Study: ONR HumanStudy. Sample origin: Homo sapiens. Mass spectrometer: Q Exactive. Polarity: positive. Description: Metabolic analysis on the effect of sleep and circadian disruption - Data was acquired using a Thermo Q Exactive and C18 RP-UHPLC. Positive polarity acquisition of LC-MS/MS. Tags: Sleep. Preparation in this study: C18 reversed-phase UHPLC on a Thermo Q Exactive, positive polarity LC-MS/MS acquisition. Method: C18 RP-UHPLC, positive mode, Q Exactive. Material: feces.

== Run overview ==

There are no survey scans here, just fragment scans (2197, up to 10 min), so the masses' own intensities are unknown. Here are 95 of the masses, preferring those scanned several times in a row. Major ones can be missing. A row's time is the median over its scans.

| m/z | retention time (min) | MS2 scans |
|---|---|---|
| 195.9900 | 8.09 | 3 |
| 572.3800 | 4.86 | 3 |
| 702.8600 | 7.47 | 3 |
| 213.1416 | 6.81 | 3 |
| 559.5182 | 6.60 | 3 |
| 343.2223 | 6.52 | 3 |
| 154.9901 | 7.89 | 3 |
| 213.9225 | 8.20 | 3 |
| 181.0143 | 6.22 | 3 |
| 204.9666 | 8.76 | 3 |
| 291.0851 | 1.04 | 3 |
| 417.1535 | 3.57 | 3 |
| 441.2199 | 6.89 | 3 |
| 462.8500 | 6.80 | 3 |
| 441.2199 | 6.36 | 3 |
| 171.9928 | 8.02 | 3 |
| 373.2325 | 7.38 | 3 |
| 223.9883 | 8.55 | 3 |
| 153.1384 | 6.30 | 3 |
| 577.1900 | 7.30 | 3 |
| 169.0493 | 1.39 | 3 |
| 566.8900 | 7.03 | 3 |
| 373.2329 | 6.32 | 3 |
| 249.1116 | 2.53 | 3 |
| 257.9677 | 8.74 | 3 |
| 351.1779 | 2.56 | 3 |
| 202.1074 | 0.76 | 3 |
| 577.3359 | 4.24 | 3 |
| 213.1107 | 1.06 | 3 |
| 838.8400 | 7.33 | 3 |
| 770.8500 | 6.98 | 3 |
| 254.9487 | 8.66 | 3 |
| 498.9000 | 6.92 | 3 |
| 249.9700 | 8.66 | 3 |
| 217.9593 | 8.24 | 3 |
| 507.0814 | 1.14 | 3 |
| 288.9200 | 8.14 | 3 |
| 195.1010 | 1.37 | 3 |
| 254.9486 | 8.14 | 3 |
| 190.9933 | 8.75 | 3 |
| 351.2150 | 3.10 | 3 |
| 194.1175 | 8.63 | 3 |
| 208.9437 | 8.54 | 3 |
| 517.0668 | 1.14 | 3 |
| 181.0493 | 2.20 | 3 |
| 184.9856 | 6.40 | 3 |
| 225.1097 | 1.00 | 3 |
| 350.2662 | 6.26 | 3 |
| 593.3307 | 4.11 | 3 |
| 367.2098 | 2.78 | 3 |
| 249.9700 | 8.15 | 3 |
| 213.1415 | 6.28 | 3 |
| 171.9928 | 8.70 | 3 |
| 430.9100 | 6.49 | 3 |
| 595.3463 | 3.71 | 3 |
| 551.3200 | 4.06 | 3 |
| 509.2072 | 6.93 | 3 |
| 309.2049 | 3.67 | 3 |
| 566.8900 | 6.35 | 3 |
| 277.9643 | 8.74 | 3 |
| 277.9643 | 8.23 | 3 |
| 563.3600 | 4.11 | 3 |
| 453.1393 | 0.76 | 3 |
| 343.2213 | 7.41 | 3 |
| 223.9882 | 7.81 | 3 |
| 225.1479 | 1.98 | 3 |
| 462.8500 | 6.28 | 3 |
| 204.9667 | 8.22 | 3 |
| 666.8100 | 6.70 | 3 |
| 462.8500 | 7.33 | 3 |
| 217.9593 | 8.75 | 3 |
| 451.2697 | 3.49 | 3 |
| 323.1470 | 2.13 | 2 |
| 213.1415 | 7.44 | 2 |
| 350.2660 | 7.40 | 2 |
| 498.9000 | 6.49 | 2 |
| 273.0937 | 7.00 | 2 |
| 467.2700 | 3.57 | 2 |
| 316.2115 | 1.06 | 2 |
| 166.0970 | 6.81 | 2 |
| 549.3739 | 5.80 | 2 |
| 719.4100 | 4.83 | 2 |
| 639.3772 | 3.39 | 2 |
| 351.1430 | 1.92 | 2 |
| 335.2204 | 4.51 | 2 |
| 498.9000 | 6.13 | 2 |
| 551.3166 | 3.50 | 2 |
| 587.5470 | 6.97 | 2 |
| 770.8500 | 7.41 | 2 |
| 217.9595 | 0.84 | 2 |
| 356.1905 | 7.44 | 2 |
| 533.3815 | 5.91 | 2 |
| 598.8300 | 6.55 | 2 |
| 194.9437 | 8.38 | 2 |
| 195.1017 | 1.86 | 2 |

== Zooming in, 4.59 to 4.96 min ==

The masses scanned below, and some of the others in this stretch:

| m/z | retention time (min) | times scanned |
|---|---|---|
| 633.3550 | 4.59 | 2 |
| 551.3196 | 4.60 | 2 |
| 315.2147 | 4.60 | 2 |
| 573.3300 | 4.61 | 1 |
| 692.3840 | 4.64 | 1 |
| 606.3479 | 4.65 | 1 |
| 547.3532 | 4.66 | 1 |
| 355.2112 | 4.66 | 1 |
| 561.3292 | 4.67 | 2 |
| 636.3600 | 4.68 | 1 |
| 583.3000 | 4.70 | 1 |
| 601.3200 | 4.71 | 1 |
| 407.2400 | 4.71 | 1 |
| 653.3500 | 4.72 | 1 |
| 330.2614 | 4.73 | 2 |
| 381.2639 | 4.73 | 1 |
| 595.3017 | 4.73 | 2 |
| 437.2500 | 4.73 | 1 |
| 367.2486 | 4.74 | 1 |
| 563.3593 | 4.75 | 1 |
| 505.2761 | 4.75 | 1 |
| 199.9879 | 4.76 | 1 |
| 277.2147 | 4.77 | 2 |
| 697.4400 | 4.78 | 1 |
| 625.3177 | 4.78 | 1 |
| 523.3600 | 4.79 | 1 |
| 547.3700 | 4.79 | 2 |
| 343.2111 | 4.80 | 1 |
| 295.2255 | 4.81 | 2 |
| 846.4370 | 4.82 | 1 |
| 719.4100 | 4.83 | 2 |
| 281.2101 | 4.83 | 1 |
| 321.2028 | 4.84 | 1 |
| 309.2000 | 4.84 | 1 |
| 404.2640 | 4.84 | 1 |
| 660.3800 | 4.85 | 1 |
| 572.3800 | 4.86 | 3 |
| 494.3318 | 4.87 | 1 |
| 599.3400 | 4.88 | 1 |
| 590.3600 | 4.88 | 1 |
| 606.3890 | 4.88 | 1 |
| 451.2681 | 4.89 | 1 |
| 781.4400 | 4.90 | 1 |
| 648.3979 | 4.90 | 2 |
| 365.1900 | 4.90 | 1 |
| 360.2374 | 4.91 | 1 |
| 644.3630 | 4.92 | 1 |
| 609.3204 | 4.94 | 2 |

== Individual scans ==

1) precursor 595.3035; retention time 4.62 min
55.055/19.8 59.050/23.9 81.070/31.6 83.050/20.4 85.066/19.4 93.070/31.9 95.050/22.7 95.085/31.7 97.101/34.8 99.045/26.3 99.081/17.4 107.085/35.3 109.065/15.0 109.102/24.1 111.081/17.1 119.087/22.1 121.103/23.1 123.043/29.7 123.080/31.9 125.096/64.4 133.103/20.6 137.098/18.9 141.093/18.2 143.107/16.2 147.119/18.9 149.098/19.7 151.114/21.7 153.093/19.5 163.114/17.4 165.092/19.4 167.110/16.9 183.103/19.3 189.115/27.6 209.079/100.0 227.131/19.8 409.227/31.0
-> By mass alone: 143.107 C8H15O2+, 119.087 C9H11+, 111.081 C7H11O+, 109.102 C8H13+, 107.085 C8H11+, 99.081 C6H11O+, 99.045 C5H7O2+, 97.101 C7H13+, 95.085 C7H11+, 95.050 C6H7O+, 93.070 C7H9+, 85.066 C5H9O+, 83.050 C5H7O+, 81.070 C6H9+, 59.050 C3H7O+, 55.055 C4H7+.

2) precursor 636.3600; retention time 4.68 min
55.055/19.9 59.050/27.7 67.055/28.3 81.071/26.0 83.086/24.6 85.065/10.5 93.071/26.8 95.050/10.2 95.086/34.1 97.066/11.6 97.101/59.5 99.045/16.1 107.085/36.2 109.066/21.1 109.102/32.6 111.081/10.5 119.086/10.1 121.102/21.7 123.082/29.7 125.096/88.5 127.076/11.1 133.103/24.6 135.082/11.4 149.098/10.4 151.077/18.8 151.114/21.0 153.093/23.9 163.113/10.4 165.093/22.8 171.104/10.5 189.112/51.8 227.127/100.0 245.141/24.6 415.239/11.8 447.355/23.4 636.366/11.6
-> Best ion formula, uncertain: C30H54NO13+.
Fragment ions: 55.055 C4H7+; 59.050 C3H7O+; 67.055 C5H7+; 81.071 C6H9+; 83.086 C6H11+; 85.065 C5H9O+; 93.071 C7H9+; 95.050 C6H7O+; 95.086 C7H11+; 97.066 C6H9O+; 97.101 C7H13+; 99.045 C5H7O2+; 107.085 C8H11+; 109.102 C8H13+; 111.081 C7H11O+; 119.086 C9H11+; 121.102 C9H13+; 127.076 C7H11O2+; 189.112 C9H17O4+; 227.127 C12H19O4+; 636.366 precursor

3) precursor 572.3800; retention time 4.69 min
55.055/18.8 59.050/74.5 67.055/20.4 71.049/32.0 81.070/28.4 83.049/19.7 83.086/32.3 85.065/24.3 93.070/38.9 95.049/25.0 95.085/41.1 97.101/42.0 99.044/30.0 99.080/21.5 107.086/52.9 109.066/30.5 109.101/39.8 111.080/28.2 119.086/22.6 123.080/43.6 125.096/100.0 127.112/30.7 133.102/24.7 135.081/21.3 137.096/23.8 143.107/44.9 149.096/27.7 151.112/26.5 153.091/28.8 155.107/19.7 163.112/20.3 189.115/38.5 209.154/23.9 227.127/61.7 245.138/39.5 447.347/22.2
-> By mass alone: 133.102 C10H13+, 119.086 C9H11+, 109.101 C8H13+, 109.066 C7H9O+, 107.086 C8H11+, 97.101 C7H13+, 95.085 C7H11+, 93.070 C7H9+, 83.086 C6H11+, 81.070 C6H9+, 67.055 C5H7+, 59.050 C3H7O+, 55.055 C4H7+. Ranked ion formulas (unconfirmed): C30H54NO9+ 0.35.

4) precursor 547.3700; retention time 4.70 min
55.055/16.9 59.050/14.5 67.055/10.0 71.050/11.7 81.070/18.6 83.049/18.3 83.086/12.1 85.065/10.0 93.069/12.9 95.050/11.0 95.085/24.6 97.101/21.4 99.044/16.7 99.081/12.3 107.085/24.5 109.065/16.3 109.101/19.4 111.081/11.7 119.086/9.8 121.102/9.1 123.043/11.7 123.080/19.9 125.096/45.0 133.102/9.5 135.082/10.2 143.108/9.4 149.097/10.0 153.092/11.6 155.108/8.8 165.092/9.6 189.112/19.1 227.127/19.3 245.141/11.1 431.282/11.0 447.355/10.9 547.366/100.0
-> By mass alone: 155.108 C9H15O2+, 153.092 C9H13O2+, 149.097 C10H13O+, 135.082 C9H11O+, 133.102 C10H13+, 121.102 C9H13+, 119.086 C9H11+, 111.081 C7H11O+, 109.101 C8H13+, 107.085 C8H11+, 97.101 C7H13+, 95.085 C7H11+, 93.069 C7H9+, 83.086 C6H11+, 81.070 C6H9+, 67.055 C5H7+, 59.050 C3H7O+, 55.055 C4H7+.

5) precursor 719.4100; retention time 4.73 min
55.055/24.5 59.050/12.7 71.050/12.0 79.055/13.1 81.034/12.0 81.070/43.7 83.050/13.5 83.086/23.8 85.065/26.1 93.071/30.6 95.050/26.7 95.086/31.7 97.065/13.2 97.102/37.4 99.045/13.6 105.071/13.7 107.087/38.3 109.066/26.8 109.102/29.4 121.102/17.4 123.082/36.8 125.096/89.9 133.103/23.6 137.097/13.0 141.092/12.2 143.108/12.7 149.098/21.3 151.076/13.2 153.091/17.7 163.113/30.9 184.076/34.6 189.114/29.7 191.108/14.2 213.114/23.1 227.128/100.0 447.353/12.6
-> By mass alone: 151.076 C9H11O2+, 141.092 C8H13O2+, 137.097 C9H13O+, 121.102 C9H13+, 109.102 C8H13+, 109.066 C7H9O+, 107.087 C8H11+, 105.071 C8H9+, 97.102 C7H13+, 95.086 C7H11+, 95.050 C6H7O+, 93.071 C7H9+, 85.065 C5H9O+, 83.086 C6H11+, 81.070 C6H9+, 79.055 C6H7+, 71.050 C4H7O+, 59.050 C3H7O+, 55.055 C4H7+.

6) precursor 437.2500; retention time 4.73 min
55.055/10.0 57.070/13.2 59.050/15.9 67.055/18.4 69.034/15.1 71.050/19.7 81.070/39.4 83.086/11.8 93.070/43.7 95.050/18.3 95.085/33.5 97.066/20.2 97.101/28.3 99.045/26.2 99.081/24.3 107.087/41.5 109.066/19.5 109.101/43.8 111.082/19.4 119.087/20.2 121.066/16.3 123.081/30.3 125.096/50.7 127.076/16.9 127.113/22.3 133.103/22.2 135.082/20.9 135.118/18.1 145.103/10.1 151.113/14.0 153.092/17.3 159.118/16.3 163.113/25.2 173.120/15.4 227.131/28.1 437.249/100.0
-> By mass alone: 151.113 C10H15O+, 127.076 C7H11O2+, 109.101 C8H13+, 109.066 C7H9O+, 107.087 C8H11+, 99.081 C6H11O+, 99.045 C5H7O2+, 97.101 C7H13+, 97.066 C6H9O+, 95.085 C7H11+, 95.050 C6H7O+, 93.070 C7H9+, 83.086 C6H11+, 81.070 C6H9+, 71.050 C4H7O+, 67.055 C5H7+, 59.050 C3H7O+, 57.070 C4H9+, 55.055 C4H7+.

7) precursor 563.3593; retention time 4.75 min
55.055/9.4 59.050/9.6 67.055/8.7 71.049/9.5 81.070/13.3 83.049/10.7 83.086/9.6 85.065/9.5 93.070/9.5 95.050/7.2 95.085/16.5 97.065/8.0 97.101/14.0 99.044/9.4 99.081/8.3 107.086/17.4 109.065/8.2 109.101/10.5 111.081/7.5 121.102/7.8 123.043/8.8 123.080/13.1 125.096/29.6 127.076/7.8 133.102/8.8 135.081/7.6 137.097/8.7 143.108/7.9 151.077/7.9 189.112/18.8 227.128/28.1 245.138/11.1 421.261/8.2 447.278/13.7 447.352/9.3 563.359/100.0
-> Best ion formula, uncertain: C30H52NaO8+. This scan alone may not settle the call.
Fragment ions: 55.055 C4H7+; 59.050 C3H7O+; 67.055 C5H7+; 71.049 C4H7O+; 81.070 C6H9+; 83.049 C5H7O+; 83.086 C6H11+; 85.065 C5H9O+; 93.070 C7H9+; 95.050 C6H7O+; 95.085 C7H11+; 97.065 C6H9O+; 97.101 C7H13+; 99.044 C5H7O2+; 99.081 C6H11O+; 107.086 C8H11+; 109.065 C7H9O+; 109.101 C8H13+; 111.081 C7H11O+; 121.102 C9H13+; 123.043 C7H7O2+; 127.076 C7H11O2+; 133.102 C10H13+; 135.081 C9H11O+; 137.097 C9H13O+; 143.108 C8H15O2+; 189.112 C9H17O4+; 227.128 C12H19O4+; 421.261 C24H37O6+; 563.359 precursor

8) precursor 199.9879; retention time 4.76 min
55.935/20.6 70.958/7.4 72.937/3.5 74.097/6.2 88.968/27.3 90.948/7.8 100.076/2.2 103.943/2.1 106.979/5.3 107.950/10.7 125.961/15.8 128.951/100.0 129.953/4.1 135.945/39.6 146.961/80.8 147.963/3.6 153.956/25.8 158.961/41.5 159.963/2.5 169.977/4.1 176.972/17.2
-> Likely inorganic or metal-containing ion.

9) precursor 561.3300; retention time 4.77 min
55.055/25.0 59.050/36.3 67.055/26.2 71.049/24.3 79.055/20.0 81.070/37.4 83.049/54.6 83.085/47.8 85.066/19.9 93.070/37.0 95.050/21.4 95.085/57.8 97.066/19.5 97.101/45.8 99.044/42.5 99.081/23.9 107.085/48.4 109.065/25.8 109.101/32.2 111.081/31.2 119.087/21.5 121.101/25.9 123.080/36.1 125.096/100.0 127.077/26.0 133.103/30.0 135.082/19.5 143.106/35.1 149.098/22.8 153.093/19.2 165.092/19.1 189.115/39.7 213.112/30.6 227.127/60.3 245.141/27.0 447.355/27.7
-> By mass alone: 121.101 C9H13+, 109.101 C8H13+, 107.085 C8H11+, 99.081 C6H11O+, 97.101 C7H13+, 97.066 C6H9O+, 95.085 C7H11+, 95.050 C6H7O+, 93.070 C7H9+, 85.066 C5H9O+, 83.085 C6H11+, 81.070 C6H9+, 79.055 C6H7+, 67.055 C5H7+, 59.050 C3H7O+, 55.055 C4H7+.

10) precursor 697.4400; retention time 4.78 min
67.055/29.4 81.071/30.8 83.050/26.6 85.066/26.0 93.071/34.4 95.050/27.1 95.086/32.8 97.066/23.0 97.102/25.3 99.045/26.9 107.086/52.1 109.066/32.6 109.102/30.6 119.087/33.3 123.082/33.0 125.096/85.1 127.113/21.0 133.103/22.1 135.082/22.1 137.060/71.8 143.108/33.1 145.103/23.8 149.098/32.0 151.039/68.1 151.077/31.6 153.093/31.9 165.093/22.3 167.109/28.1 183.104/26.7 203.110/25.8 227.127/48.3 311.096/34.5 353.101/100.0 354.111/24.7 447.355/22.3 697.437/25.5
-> By mass alone: 109.102 C8H13+, 109.066 C7H9O+, 107.086 C8H11+, 99.045 C5H7O2+, 97.102 C7H13+, 97.066 C6H9O+, 95.086 C7H11+, 95.050 C6H7O+, 93.071 C7H9+, 85.066 C5H9O+, 83.050 C5H7O+, 81.071 C6H9+, 67.055 C5H7+.

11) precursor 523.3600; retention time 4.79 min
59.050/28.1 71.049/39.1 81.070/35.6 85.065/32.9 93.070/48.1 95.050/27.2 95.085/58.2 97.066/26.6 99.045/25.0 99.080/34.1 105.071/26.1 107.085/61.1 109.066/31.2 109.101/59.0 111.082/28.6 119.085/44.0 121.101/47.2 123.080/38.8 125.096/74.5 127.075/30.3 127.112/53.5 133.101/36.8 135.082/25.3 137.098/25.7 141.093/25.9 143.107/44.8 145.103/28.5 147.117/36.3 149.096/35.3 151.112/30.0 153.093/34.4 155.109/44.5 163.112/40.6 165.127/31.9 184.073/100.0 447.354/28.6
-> By mass alone: 147.117 C11H15+, 133.101 C10H13+, 121.101 C9H13+, 119.085 C9H11+, 111.082 C7H11O+, 109.101 C8H13+, 109.066 C7H9O+, 107.085 C8H11+, 105.071 C8H9+, 99.045 C5H7O2+, 97.066 C6H9O+, 95.085 C7H11+, 95.050 C6H7O+, 93.070 C7H9+, 81.070 C6H9+, 59.050 C3H7O+. Ranked ion formulas (unconfirmed): C28H52NaO7+ 0.11.

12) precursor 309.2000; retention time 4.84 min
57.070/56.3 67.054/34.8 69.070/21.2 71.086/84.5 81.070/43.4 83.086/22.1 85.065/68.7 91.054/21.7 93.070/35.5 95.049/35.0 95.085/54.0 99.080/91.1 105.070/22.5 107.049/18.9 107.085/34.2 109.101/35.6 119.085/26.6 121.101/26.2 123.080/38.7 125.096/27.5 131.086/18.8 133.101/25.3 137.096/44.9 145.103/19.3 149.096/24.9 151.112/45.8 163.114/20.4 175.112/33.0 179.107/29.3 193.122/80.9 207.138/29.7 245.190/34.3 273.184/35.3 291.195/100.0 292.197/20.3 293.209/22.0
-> By mass alone: 133.101 C10H13+, 131.086 C10H11+, 121.101 C9H13+, 119.085 C9H11+, 109.101 C8H13+, 107.085 C8H11+, 105.070 C8H9+, 95.085 C7H11+, 93.070 C7H9+, 91.054 C7H7+, 83.086 C6H11+, 81.070 C6H9+, 71.086 C5H11+, 69.070 C5H9+, 67.054 C5H7+, 57.070 C4H9+.

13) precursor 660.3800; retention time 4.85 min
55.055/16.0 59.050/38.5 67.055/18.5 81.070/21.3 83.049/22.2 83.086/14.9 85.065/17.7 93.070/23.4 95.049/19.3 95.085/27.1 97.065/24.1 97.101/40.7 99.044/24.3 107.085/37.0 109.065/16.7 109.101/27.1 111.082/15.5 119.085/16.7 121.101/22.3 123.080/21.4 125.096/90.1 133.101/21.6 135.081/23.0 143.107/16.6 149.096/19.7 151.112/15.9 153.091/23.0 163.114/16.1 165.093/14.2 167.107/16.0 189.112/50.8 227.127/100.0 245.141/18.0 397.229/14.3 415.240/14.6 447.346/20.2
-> By mass alone: 133.101 C10H13+, 121.101 C9H13+, 119.085 C9H11+, 111.082 C7H11O+, 109.101 C8H13+, 107.085 C8H11+, 97.101 C7H13+, 95.085 C7H11+, 93.070 C7H9+, 83.086 C6H11+, 81.070 C6H9+, 67.055 C5H7+, 59.050 C3H7O+, 55.055 C4H7+. Ranked ion formulas (unconfirmed): C29H58NO15+ 0.10.

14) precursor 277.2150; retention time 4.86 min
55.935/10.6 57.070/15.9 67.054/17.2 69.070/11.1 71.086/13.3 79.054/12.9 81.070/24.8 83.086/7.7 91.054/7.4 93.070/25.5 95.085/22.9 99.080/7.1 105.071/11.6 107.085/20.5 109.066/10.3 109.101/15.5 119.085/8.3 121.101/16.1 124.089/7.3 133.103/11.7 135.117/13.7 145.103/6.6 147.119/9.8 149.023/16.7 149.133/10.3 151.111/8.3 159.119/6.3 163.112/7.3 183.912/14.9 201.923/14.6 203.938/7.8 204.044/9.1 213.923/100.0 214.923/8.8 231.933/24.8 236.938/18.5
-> The ion is C18H29O2+.
Fragment ions: 57.070 C4H9+; 67.054 C5H7+; 69.070 C5H9+; 71.086 C5H11+; 79.054 C6H7+; 81.070 C6H9+; 83.086 C6H11+; 91.054 C7H7+; 93.070 C7H9+; 95.085 C7H11+; 99.080 C6H11O+; 105.071 C8H9+; 107.085 C8H11+; 109.066 C7H9O+; 109.101 C8H13+; 119.085 C9H11+; 121.101 C9H13+; 135.117 C10H15+; 149.133 C11H17+; 151.111 C10H15O+; 163.112 C11H15O+

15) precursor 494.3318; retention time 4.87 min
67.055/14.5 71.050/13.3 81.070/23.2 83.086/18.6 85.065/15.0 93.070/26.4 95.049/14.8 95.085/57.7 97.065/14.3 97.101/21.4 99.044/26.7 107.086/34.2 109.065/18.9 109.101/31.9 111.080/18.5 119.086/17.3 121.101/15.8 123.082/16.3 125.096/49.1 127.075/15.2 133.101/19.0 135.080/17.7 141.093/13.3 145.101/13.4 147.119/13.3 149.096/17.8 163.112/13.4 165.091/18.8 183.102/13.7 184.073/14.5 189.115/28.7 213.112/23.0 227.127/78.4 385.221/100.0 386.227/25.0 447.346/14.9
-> By mass alone: 145.101 C11H13+, 133.101 C10H13+, 121.101 C9H13+, 119.086 C9H11+, 109.101 C8H13+, 107.086 C8H11+, 97.101 C7H13+, 95.085 C7H11+, 93.070 C7H9+, 83.086 C6H11+, 81.070 C6H9+, 71.050 C4H7O+, 67.055 C5H7+.

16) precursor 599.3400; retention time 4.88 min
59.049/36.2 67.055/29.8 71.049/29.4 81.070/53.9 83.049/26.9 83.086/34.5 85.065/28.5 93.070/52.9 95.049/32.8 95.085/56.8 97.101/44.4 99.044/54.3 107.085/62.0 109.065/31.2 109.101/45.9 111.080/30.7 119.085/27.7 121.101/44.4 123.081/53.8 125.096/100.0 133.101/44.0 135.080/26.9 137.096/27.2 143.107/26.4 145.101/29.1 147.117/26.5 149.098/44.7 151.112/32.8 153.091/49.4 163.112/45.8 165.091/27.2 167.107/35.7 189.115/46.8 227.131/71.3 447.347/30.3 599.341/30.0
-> By mass alone: 147.117 C11H15+, 145.101 C11H13+, 133.101 C10H13+, 121.101 C9H13+, 119.085 C9H11+, 109.101 C8H13+, 107.085 C8H11+, 97.101 C7H13+, 95.085 C7H11+, 93.070 C7H9+, 83.086 C6H11+, 81.070 C6H9+, 67.055 C5H7+, 59.049 C3H7O+.

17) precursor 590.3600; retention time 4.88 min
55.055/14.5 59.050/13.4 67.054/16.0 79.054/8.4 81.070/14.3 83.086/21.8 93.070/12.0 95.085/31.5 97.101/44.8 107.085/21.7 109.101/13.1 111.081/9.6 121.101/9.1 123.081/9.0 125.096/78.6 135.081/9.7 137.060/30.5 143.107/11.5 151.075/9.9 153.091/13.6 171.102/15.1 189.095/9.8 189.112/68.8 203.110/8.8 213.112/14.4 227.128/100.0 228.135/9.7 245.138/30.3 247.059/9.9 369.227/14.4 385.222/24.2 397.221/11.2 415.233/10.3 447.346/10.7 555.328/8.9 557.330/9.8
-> By mass alone: 121.101 C9H13+, 109.101 C8H13+, 107.085 C8H11+, 97.101 C7H13+, 95.085 C7H11+, 93.070 C7H9+, 83.086 C6H11+, 81.070 C6H9+, 79.054 C6H7+, 67.054 C5H7+, 59.050 C3H7O+, 55.055 C4H7+. Ranked ion formulas (unconfirmed): C33H53NO6P+ 0.32.

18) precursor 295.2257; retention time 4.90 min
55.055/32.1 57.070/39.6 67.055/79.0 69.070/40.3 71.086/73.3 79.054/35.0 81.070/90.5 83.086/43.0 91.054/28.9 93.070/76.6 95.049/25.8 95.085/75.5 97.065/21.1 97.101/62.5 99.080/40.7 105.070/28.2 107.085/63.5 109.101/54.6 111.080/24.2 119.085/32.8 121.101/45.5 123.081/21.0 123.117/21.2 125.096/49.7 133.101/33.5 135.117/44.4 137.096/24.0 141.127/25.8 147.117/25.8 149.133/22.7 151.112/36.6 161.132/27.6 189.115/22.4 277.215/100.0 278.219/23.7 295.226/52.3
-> C18H31O3+; most likely C18H30O3 as [M+H]+. No structure assigned.
Fragment ions: 55.055 C4H7+; 57.070 C4H9+; 67.055 C5H7+; 69.070 C5H9+; 71.086 C5H11+; 79.054 C6H7+; 81.070 C6H9+; 83.086 C6H11+; 91.054 C7H7+; 93.070 C7H9+; 95.049 C6H7O+; 95.085 C7H11+; 97.065 C6H9O+; 97.101 C7H13+; 99.080 C6H11O+; 105.070 C8H9+; 107.085 C8H11+; 109.101 C8H13+; 111.080 C7H11O+; 119.085 C9H11+; 121.101 C9H13+; 123.117 C9H15+; 133.101 C10H13+; 135.117 C10H15+; 137.096 C9H13O+; 141.127 C9H17O+; 147.117 C11H15+; 149.133 C11H17+; 151.112 C10H15O+; 161.132 C12H17+; 277.215 C18H29O2+; 295.226 precursor

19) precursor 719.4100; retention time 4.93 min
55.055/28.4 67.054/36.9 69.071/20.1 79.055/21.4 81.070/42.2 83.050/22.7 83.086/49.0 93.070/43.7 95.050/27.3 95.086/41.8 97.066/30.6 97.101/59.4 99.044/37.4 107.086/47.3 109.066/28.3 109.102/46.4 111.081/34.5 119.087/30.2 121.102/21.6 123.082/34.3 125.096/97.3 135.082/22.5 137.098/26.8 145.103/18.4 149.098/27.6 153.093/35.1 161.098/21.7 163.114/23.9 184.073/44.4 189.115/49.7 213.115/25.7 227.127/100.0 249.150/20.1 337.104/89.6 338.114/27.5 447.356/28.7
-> By mass alone: 121.102 C9H13+, 111.081 C7H11O+, 109.066 C7H9O+, 107.086 C8H11+, 97.101 C7H13+, 97.066 C6H9O+, 95.086 C7H11+, 95.050 C6H7O+, 93.070 C7H9+, 83.086 C6H11+, 83.050 C5H7O+, 81.070 C6H9+, 79.055 C6H7+, 69.071 C5H9+, 67.054 C5H7+, 55.055 C4H7+.

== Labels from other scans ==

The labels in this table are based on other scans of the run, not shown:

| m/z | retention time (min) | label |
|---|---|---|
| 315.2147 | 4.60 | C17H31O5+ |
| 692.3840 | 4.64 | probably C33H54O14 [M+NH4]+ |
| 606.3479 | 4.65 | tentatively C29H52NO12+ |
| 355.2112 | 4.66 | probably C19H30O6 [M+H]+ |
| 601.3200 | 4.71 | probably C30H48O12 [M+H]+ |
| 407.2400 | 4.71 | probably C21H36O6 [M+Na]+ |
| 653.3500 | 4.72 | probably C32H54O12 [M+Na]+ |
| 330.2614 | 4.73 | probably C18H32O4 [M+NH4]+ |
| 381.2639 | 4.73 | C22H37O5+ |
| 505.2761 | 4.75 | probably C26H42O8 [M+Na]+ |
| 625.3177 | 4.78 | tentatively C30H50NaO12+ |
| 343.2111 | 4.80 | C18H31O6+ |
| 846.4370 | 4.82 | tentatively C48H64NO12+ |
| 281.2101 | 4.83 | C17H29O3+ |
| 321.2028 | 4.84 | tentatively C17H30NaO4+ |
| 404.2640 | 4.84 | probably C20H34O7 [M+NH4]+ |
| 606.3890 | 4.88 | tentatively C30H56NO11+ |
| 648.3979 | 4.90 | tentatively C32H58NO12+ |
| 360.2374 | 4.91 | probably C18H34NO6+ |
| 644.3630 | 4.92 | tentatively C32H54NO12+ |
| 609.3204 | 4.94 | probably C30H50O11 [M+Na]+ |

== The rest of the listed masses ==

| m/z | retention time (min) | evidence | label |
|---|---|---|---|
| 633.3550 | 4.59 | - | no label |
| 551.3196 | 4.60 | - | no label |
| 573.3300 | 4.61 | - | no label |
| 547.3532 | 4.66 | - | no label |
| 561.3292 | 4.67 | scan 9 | no label |
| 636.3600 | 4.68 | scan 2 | tentatively C30H54NO13+ |
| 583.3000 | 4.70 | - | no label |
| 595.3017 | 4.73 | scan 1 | no label |
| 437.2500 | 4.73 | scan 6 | no label |
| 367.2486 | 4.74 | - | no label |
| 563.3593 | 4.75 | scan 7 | tentatively C30H52NaO8+ |
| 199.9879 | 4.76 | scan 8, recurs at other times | probably an inorganic or metal-containing ion (perhaps background, or a peak's tail) |
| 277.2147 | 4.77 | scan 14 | C18H29O2+ |
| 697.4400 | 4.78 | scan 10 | no label |
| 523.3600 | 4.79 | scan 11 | no label |
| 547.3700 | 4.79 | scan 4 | no label |
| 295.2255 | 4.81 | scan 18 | probably C18H30O3 [M+H]+ |
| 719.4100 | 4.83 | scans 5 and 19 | no label |
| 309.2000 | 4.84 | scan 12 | no label |
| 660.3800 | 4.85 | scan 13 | no label |
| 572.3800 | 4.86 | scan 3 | no label |
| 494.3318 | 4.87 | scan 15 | no label |
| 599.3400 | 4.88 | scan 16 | no label |
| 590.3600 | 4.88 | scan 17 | no label |
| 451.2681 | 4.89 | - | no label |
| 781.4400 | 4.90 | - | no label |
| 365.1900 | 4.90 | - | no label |